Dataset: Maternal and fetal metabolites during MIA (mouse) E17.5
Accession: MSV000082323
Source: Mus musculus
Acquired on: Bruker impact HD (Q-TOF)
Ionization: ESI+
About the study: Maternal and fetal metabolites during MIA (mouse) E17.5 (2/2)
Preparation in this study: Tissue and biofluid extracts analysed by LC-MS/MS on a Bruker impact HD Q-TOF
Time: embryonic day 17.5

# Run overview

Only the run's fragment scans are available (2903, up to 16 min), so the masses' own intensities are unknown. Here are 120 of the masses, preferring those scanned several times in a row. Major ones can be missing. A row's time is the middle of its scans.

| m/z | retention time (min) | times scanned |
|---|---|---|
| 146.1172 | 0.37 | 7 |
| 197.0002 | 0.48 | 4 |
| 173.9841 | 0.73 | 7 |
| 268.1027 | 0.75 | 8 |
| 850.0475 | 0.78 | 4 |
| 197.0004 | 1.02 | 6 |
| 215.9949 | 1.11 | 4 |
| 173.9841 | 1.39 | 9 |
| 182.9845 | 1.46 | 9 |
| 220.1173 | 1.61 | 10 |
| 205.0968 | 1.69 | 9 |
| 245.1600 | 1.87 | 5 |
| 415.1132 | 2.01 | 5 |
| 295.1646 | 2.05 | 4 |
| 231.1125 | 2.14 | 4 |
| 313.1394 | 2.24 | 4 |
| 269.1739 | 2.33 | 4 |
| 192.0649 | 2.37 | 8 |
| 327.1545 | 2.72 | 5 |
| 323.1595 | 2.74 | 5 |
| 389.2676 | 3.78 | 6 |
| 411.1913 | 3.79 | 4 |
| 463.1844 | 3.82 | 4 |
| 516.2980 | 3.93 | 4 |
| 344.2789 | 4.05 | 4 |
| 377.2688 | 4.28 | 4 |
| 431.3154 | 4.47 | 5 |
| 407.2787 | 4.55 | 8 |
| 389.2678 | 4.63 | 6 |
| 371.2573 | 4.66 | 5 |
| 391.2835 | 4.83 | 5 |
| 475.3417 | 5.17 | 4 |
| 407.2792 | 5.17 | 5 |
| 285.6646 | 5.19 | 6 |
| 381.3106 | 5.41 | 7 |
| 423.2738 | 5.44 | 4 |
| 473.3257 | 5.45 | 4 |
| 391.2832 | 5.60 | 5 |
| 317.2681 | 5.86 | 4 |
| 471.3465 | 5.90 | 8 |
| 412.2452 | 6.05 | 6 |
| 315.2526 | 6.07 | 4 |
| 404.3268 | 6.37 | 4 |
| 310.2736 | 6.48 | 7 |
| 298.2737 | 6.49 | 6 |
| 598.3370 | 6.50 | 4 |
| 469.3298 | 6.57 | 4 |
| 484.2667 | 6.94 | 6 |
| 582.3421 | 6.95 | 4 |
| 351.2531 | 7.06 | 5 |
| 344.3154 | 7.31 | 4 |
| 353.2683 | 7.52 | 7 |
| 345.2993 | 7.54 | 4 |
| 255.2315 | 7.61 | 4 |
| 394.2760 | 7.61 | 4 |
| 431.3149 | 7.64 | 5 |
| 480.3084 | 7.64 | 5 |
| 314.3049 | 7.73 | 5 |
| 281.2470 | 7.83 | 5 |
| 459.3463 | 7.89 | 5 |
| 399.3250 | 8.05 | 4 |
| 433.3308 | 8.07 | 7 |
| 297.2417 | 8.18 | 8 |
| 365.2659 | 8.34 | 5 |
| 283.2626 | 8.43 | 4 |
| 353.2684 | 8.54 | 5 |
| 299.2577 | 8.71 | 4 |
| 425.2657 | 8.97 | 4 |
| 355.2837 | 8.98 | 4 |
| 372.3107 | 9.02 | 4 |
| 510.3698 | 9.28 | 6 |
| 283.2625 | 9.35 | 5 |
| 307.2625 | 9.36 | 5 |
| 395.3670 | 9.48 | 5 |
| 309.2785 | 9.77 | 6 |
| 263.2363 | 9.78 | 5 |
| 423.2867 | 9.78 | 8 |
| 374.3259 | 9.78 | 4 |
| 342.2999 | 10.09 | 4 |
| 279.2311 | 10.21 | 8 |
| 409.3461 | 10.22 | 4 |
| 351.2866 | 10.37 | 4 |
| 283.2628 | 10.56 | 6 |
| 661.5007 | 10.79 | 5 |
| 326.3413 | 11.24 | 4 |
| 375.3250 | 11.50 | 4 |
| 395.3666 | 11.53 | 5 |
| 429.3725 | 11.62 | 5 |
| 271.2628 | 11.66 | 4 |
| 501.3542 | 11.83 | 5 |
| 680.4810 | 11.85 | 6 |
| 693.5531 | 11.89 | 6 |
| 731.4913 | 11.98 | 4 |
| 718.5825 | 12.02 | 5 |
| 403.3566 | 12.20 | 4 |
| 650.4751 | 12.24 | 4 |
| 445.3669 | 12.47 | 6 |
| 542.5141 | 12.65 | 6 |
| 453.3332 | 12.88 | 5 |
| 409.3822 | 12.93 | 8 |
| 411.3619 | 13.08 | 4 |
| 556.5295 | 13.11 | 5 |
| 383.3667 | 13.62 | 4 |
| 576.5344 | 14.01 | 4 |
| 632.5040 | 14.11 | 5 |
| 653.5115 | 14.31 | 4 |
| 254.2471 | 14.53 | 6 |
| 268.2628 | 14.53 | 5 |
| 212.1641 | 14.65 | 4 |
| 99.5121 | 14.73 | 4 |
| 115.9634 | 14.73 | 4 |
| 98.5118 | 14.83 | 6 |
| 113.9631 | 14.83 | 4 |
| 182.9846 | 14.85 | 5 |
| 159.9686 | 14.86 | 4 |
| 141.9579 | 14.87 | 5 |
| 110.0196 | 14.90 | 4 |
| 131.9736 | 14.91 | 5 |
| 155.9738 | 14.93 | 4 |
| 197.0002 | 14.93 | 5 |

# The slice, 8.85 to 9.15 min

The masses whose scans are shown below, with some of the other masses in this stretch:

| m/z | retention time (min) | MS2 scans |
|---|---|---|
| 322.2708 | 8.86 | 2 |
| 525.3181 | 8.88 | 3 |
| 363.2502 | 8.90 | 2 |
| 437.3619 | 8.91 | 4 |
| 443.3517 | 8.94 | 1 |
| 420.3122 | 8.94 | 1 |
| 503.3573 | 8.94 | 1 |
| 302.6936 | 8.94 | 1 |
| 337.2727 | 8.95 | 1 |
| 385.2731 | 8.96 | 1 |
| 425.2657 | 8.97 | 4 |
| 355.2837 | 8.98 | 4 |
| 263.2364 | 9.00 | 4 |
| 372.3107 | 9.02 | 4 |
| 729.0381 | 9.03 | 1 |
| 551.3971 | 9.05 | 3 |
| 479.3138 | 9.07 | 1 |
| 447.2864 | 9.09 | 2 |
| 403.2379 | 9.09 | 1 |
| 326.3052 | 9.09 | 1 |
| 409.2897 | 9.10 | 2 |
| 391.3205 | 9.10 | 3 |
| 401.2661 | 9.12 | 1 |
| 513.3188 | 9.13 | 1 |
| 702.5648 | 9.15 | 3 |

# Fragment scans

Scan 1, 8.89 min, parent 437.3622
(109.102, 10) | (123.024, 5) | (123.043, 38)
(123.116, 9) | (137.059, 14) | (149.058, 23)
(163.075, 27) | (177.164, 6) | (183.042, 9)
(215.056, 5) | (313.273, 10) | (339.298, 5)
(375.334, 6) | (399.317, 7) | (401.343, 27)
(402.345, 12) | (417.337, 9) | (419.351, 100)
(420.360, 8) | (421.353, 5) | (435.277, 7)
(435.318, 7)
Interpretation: Composition C27H49O4+; not identified further. Confidence 0.97.
Fragment ions: 419.351 C27H47O3+ loss of H2O | 313.273 C19H37O3+ loss of C8H12O | 177.164 C13H21+ | 163.075 C10H11O2+ | 137.059 C8H9O2+ | 123.116 C9H15+ | 123.043 C7H7O2+

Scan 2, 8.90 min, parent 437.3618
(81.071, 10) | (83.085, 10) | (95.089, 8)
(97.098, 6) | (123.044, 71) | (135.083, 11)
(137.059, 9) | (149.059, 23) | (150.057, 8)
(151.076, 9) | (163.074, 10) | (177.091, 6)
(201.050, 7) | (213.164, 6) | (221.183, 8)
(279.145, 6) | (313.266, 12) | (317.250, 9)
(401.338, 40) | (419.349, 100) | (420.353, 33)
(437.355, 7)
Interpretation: Likely formula C27H48O4 ([M+H]+, ion C27H49O4+). Confidence 0.91. Class: Fatty Acyls.
Chance of each structure for C27H48O4 [M+H]+: OCCCCCCCCCCCCCCCCCCCC(O)Cc1cc(O)cc(O)c1 (in silico), p=7% | CCCCCCC(O)C(O)CCCCCCCCCCCCCc1cc(O)cc(O)c1 (in silico), p=6% | other, p=87%
Fragment ions: 419.349 C27H47O3+ loss of H2O | 401.338 C27H45O2+ loss of 2 H2O | 213.164 C16H21+ | 177.091 C11H13O2+ | 163.074 C10H11O2+ | 151.076 C9H11O2+ | 149.059 C9H9O2+ | 137.059 C8H9O2+ | 123.044 C7H7O2+ | 83.085 C6H11+

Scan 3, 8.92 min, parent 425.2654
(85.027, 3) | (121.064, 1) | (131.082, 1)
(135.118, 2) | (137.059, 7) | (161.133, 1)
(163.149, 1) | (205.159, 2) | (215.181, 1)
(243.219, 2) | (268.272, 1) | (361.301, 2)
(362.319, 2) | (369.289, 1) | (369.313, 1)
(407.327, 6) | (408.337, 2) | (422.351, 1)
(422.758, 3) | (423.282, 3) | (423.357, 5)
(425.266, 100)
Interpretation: Tentative composition C25H38NaO4+. Another ion of the same compound would help confirm this.

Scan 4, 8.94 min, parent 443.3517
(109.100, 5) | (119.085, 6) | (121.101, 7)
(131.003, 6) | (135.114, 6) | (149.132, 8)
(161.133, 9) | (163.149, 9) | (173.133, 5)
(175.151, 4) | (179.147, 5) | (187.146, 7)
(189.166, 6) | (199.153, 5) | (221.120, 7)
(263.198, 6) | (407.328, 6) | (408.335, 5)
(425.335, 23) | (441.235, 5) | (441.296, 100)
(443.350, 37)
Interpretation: Composition C29H47O3+; not identified further. This scan alone may not settle the call.

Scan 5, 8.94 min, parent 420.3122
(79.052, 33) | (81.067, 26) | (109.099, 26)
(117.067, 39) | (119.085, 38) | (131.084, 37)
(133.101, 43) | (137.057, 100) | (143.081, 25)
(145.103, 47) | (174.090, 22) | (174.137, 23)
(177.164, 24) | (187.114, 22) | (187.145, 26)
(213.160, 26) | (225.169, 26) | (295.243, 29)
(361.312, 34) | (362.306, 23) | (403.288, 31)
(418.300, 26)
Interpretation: Small ions: 143.081 C6H11N2O2+, 133.101 C10H13+, 119.085 C9H11+.

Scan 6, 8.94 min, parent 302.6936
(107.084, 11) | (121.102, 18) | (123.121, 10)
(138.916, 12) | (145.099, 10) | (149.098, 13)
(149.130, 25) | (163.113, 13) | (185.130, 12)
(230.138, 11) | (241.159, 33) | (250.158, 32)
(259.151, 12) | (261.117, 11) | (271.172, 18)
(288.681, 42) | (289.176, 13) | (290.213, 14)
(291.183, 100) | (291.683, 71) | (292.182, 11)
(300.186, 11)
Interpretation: Unassigned.

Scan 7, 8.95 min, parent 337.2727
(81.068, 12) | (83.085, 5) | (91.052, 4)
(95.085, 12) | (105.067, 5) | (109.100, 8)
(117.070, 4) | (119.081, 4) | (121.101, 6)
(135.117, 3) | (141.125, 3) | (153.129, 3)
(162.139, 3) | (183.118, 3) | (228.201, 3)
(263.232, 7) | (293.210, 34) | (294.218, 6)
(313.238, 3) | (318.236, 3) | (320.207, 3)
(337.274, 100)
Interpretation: Composition C21H37O3+; not identified further. Confidence 0.98.
Fragment ions: 337.274 C21H37O3+ precursor | 294.218 C18H30O3+• | 293.210 C18H29O3+ loss of C3H8 | 135.117 C10H15+ | 121.101 C9H13+ | 117.070 C9H9+ | 109.100 C8H13+ | 95.085 C7H11+ | 83.085 C6H11+

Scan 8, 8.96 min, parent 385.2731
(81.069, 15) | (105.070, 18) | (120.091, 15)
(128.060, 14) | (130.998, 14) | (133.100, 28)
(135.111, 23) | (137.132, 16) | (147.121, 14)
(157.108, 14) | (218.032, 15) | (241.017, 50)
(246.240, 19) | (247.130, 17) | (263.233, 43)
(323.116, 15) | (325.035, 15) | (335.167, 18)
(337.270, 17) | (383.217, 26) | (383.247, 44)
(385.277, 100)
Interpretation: Neutral losses: CH4S to 337.270. Small ions: 157.108 C6H13N4O+, 137.132 C10H17+, 105.070 C8H9+, 81.069 C6H9+.

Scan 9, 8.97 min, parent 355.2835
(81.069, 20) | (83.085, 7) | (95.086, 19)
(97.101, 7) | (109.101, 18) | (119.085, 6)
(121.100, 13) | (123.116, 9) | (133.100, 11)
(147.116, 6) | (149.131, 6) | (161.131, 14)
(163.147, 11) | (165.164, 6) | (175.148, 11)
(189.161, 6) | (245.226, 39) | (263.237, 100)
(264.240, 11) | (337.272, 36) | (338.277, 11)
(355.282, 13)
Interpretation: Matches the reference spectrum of MG 18:2: C21H38O4, ion [M+H]+. Class: monoacylglycerol.
Fragment ions: 355.282 C21H39O4+ precursor | 337.272 C21H37O3+ loss of H2O | 263.237 C18H31O+ loss of C3H8O3 | 245.226 C18H29+ | 175.148 C13H19+ | 165.164 C12H21+ loss of C9H18O4 | 163.147 C12H19+ loss of C9H20O4 | 147.116 C11H15+ | 133.100 C10H13+ | 123.116 C9H15+ | 119.085 C9H11+ | 109.101 C8H13+ | 97.101 C7H13+ | 95.086 C7H11+ | 83.085 C6H11+ | 81.069 C6H9+

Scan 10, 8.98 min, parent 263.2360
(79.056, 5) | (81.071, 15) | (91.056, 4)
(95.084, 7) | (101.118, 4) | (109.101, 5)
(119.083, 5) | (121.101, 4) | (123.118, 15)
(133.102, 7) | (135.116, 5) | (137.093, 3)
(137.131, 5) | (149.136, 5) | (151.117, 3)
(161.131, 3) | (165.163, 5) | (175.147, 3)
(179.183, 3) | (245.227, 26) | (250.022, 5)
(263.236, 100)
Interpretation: Composition C18H31O+; not identified further. This scan alone may not settle the call.

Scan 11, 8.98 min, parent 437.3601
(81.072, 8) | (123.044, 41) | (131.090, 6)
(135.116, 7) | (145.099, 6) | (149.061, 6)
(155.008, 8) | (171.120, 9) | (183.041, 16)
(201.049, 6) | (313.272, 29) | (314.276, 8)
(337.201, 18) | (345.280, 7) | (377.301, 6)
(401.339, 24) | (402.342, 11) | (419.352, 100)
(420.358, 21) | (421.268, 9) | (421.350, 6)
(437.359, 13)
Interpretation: Composition C27H49O4+; not identified further. This scan alone may not settle the call. Confidence 0.93.
Fragment ions: 437.359 C27H49O4+ precursor | 419.352 C27H47O3+ loss of H2O | 401.339 C27H45O2+ loss of 2 H2O | 313.272 C19H37O3+ loss of C8H12O | 135.116 C10H15+ | 123.044 C7H7O2+

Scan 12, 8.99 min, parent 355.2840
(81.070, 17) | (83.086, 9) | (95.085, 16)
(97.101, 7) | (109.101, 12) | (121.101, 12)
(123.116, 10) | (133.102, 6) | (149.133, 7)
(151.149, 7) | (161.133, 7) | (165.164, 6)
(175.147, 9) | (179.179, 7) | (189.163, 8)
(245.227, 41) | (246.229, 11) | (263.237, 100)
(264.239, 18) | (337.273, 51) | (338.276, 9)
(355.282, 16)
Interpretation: [M+H]+ of MG 18:2, C21H38O4; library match, given at the level the spectrum supports. Double-bond position and branching are not determined. Class: monoacylglycerol.
Fragment ions: 355.282 C21H39O4+ precursor | 337.273 C21H37O3+ loss of H2O | 263.237 C18H31O+ loss of C3H8O3 | 245.227 C18H29+ | 189.163 C14H21+ | 179.179 C13H23+ loss of C8H16O4 | 175.147 C13H19+ | 161.133 C12H17+ | 149.133 C11H17+ | 133.102 C10H13+ | 123.116 C9H15+ | 121.101 C9H13+ | 109.101 C8H13+ | 97.101 C7H13+ | 95.085 C7H11+ | 83.086 C6H11+ | 81.070 C6H9+

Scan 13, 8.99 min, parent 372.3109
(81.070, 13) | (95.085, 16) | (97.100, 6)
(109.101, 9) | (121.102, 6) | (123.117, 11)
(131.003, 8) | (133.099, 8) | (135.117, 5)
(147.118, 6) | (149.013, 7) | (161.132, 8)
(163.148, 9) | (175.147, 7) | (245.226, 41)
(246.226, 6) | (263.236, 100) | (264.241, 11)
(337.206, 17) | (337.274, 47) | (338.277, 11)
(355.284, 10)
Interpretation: Comes out with scan 9, and the two masses fit one molecule, C21H38O4, as [M+H]+ there and [M+NH4]+ here. Tentative: MG 18:2 (C21H38O4, [M+NH4]+). Class: monoacylglycerol.
Fragment ions: 337.274 C21H37O3+ loss of H2O + NH3 | 263.236 C18H31O+ | 245.226 C18H29+ | 175.147 C13H19+ | 163.148 C12H19+ | 161.132 C12H17+ | 135.117 C10H15+ | 123.117 C9H15+ | 109.101 C8H13+ | 97.100 C7H13+ | 95.085 C7H11+ | 81.070 C6H9+

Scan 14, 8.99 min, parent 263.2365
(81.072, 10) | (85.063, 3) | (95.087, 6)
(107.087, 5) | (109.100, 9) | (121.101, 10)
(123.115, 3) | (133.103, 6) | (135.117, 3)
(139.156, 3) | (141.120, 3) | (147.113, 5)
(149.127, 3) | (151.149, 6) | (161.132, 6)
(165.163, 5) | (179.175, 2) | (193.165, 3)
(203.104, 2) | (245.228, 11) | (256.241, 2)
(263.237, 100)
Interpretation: Composition C18H31O+; not identified further. This scan alone may not settle the call.

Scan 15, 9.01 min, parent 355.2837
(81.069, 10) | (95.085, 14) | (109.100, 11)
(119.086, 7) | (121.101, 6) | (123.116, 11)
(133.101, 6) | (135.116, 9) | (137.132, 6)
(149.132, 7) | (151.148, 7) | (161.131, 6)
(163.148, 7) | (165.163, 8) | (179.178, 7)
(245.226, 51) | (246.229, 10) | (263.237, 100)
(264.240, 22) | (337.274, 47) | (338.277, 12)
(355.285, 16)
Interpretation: MG 18:2, C21H38O4, [M+H]+ (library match). Double-bond position and branching are not determined. Class: monoacylglycerol.
Fragment ions: 355.285 C21H39O4+ precursor | 337.274 C21H37O3+ loss of H2O | 263.237 C18H31O+ loss of C3H8O3 | 245.226 C18H29+ | 179.178 C13H23+ loss of C8H16O4 | 165.163 C12H21+ loss of C9H18O4 | 163.148 C12H19+ loss of C9H20O4 | 161.131 C12H17+ | 151.148 C11H19+ | 149.132 C11H17+ | 137.132 C10H17+ | 135.116 C10H15+ | 133.101 C10H13+ | 123.116 C9H15+ | 121.101 C9H13+ | 119.086 C9H11+ | 109.100 C8H13+ | 95.085 C7H11+ | 81.069 C6H9+

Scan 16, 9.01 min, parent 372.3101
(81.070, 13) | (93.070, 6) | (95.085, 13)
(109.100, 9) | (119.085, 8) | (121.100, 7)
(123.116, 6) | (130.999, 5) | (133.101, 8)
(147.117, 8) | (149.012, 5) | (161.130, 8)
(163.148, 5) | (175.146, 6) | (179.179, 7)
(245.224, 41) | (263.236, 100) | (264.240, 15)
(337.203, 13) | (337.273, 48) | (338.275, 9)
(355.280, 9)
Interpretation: Appears at about the same time as scan 9, and the two masses fit one molecule, C21H38O4, as [M+H]+ there and [M+NH4]+ here. Tentative: MG 18:2 (C21H38O4, [M+NH4]+). Class: monoacylglycerol.
Fragment ions: 337.273 C21H37O3+ loss of H2O + NH3 | 263.236 C18H31O+ | 245.224 C18H29+ | 179.179 C13H23+ loss of C8H19NO4 | 163.148 C12H19+ | 147.117 C11H15+ | 133.101 C10H13+ | 123.116 C9H15+ | 121.100 C9H13+ | 119.085 C9H11+ | 95.085 C7H11+ | 93.070 C7H9+ | 81.070 C6H9+

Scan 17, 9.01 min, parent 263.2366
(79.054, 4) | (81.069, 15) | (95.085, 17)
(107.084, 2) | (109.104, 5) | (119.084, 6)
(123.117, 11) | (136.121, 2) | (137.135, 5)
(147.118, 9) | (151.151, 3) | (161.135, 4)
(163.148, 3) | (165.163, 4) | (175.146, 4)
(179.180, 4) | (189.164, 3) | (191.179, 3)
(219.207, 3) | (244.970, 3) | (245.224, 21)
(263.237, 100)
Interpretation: Composition C18H31O+; not identified further. Possibly formed in the source. Confidence 1.00.
Fragment ions: 263.237 C18H31O+ precursor | 245.224 C18H29+ loss of H2O | 191.179 C14H23+ loss of C4H8O | 165.163 C12H21+ loss of C6H10O | 163.148 C12H19+ loss of C6H12O | 123.117 C9H15+ loss of C9H16O | 119.084 C9H11+ loss of C9H20O | 95.085 C7H11+ loss of C11H20O | 81.069 C6H9+ loss of C12H22O | 79.054 C6H7+ loss of C12H24O

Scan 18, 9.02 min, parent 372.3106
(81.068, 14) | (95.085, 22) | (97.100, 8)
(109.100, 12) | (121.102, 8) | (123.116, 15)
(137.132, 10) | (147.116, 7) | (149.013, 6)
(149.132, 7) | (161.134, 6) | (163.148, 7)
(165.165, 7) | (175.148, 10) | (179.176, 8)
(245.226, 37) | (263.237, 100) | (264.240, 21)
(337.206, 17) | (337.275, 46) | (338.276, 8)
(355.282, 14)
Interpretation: Elutes with scan 9, and the two masses fit one molecule, C21H38O4, as [M+H]+ there and [M+NH4]+ here. So this ion is probably C21H42NO4+.
Fragment ions: 355.282 C21H39O4+ loss of NH3 | 263.237 C18H31O+ | 245.226 C18H29+ | 175.148 C13H19+ | 163.148 C12H19+ | 149.132 C11H17+ | 147.116 C11H15+ | 137.132 C10H17+ | 123.116 C9H15+ | 97.100 C7H13+ | 95.085 C7H11+

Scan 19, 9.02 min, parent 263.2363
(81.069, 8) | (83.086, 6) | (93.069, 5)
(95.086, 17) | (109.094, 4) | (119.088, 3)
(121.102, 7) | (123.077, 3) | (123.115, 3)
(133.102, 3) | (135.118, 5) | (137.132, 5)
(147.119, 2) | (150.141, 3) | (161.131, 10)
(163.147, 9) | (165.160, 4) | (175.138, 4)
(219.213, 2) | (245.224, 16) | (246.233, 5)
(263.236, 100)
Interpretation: Composition C18H31O+; not identified further. Possibly formed in the source.

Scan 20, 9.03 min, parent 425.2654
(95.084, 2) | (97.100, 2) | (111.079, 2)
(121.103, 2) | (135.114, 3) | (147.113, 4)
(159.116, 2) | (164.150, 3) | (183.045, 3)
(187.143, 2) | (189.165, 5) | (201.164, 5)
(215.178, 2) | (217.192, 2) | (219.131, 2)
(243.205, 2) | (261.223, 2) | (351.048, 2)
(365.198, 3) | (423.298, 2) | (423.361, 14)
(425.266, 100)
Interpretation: Composition C20H42O7P+; not identified further. This scan alone may not settle the call.

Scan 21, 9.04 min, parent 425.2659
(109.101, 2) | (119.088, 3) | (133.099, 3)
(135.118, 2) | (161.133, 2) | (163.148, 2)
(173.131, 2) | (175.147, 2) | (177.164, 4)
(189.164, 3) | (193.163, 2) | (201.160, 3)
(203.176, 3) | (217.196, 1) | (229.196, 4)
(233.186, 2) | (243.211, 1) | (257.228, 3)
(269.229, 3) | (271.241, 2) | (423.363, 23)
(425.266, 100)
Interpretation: Tentative composition C20H42O7P+. This scan alone may not settle the call.

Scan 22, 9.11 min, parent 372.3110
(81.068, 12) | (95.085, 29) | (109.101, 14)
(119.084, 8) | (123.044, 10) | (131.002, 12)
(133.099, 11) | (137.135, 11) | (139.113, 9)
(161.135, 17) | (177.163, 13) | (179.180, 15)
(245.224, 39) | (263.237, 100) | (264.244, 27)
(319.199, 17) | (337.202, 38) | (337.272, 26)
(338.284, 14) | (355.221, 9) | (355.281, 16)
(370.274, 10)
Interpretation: Elutes with scan 9, and together they fit one molecule, C21H38O4, as [M+H]+ there and [M+NH4]+ here. That would make the ion C21H42NO4+.
Fragment ions: 355.281 C21H39O4+ loss of NH3 | 337.272 C21H37O3+ loss of H2O + NH3 | 263.237 C18H31O+ | 245.224 C18H29+ | 177.163 C13H21+ | 123.044 C7H7O2+ | 109.101 C8H13+ | 95.085 C7H11+

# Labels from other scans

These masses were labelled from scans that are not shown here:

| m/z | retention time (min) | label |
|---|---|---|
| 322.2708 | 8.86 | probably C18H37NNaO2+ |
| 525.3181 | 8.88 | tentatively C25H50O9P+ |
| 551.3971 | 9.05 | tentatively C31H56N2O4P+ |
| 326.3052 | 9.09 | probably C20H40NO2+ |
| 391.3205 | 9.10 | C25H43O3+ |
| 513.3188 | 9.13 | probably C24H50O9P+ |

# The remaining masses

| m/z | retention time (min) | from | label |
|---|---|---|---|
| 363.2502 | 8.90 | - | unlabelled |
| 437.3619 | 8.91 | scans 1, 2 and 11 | probably C27H48O4 [M+H]+ |
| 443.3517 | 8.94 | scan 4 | probably C29H47O3+ |
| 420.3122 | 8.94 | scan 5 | unlabelled |
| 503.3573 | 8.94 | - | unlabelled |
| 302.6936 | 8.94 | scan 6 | unlabelled |
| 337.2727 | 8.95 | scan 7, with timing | probably [M+H-H2O]+ of the molecule that gives 355.2837 (putatively MG 18:2) |
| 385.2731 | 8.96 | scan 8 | unlabelled |
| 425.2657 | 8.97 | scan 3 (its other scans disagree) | tentatively C25H38NaO4+ |
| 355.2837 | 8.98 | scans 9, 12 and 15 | putatively MG 18:2, C21H38O4 [M+H]+ |
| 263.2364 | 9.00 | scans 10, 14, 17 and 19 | probably C18H31O+ |
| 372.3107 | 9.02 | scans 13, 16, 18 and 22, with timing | probably [M+NH4]+ of the molecule that gives 355.2837 (putatively MG 18:2) |
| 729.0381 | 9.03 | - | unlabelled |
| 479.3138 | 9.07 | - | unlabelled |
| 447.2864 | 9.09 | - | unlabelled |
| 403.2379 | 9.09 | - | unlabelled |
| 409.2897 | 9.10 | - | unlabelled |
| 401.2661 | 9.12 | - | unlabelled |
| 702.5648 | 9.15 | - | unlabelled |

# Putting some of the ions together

- At 8.98 min, 3 masses probably come from one molecule, putatively MG 18:2 (C21H38O4): 355.2837 [M+H]+, 372.3107 [M+NH4]+ and 337.2727 [M+H-H2O]+.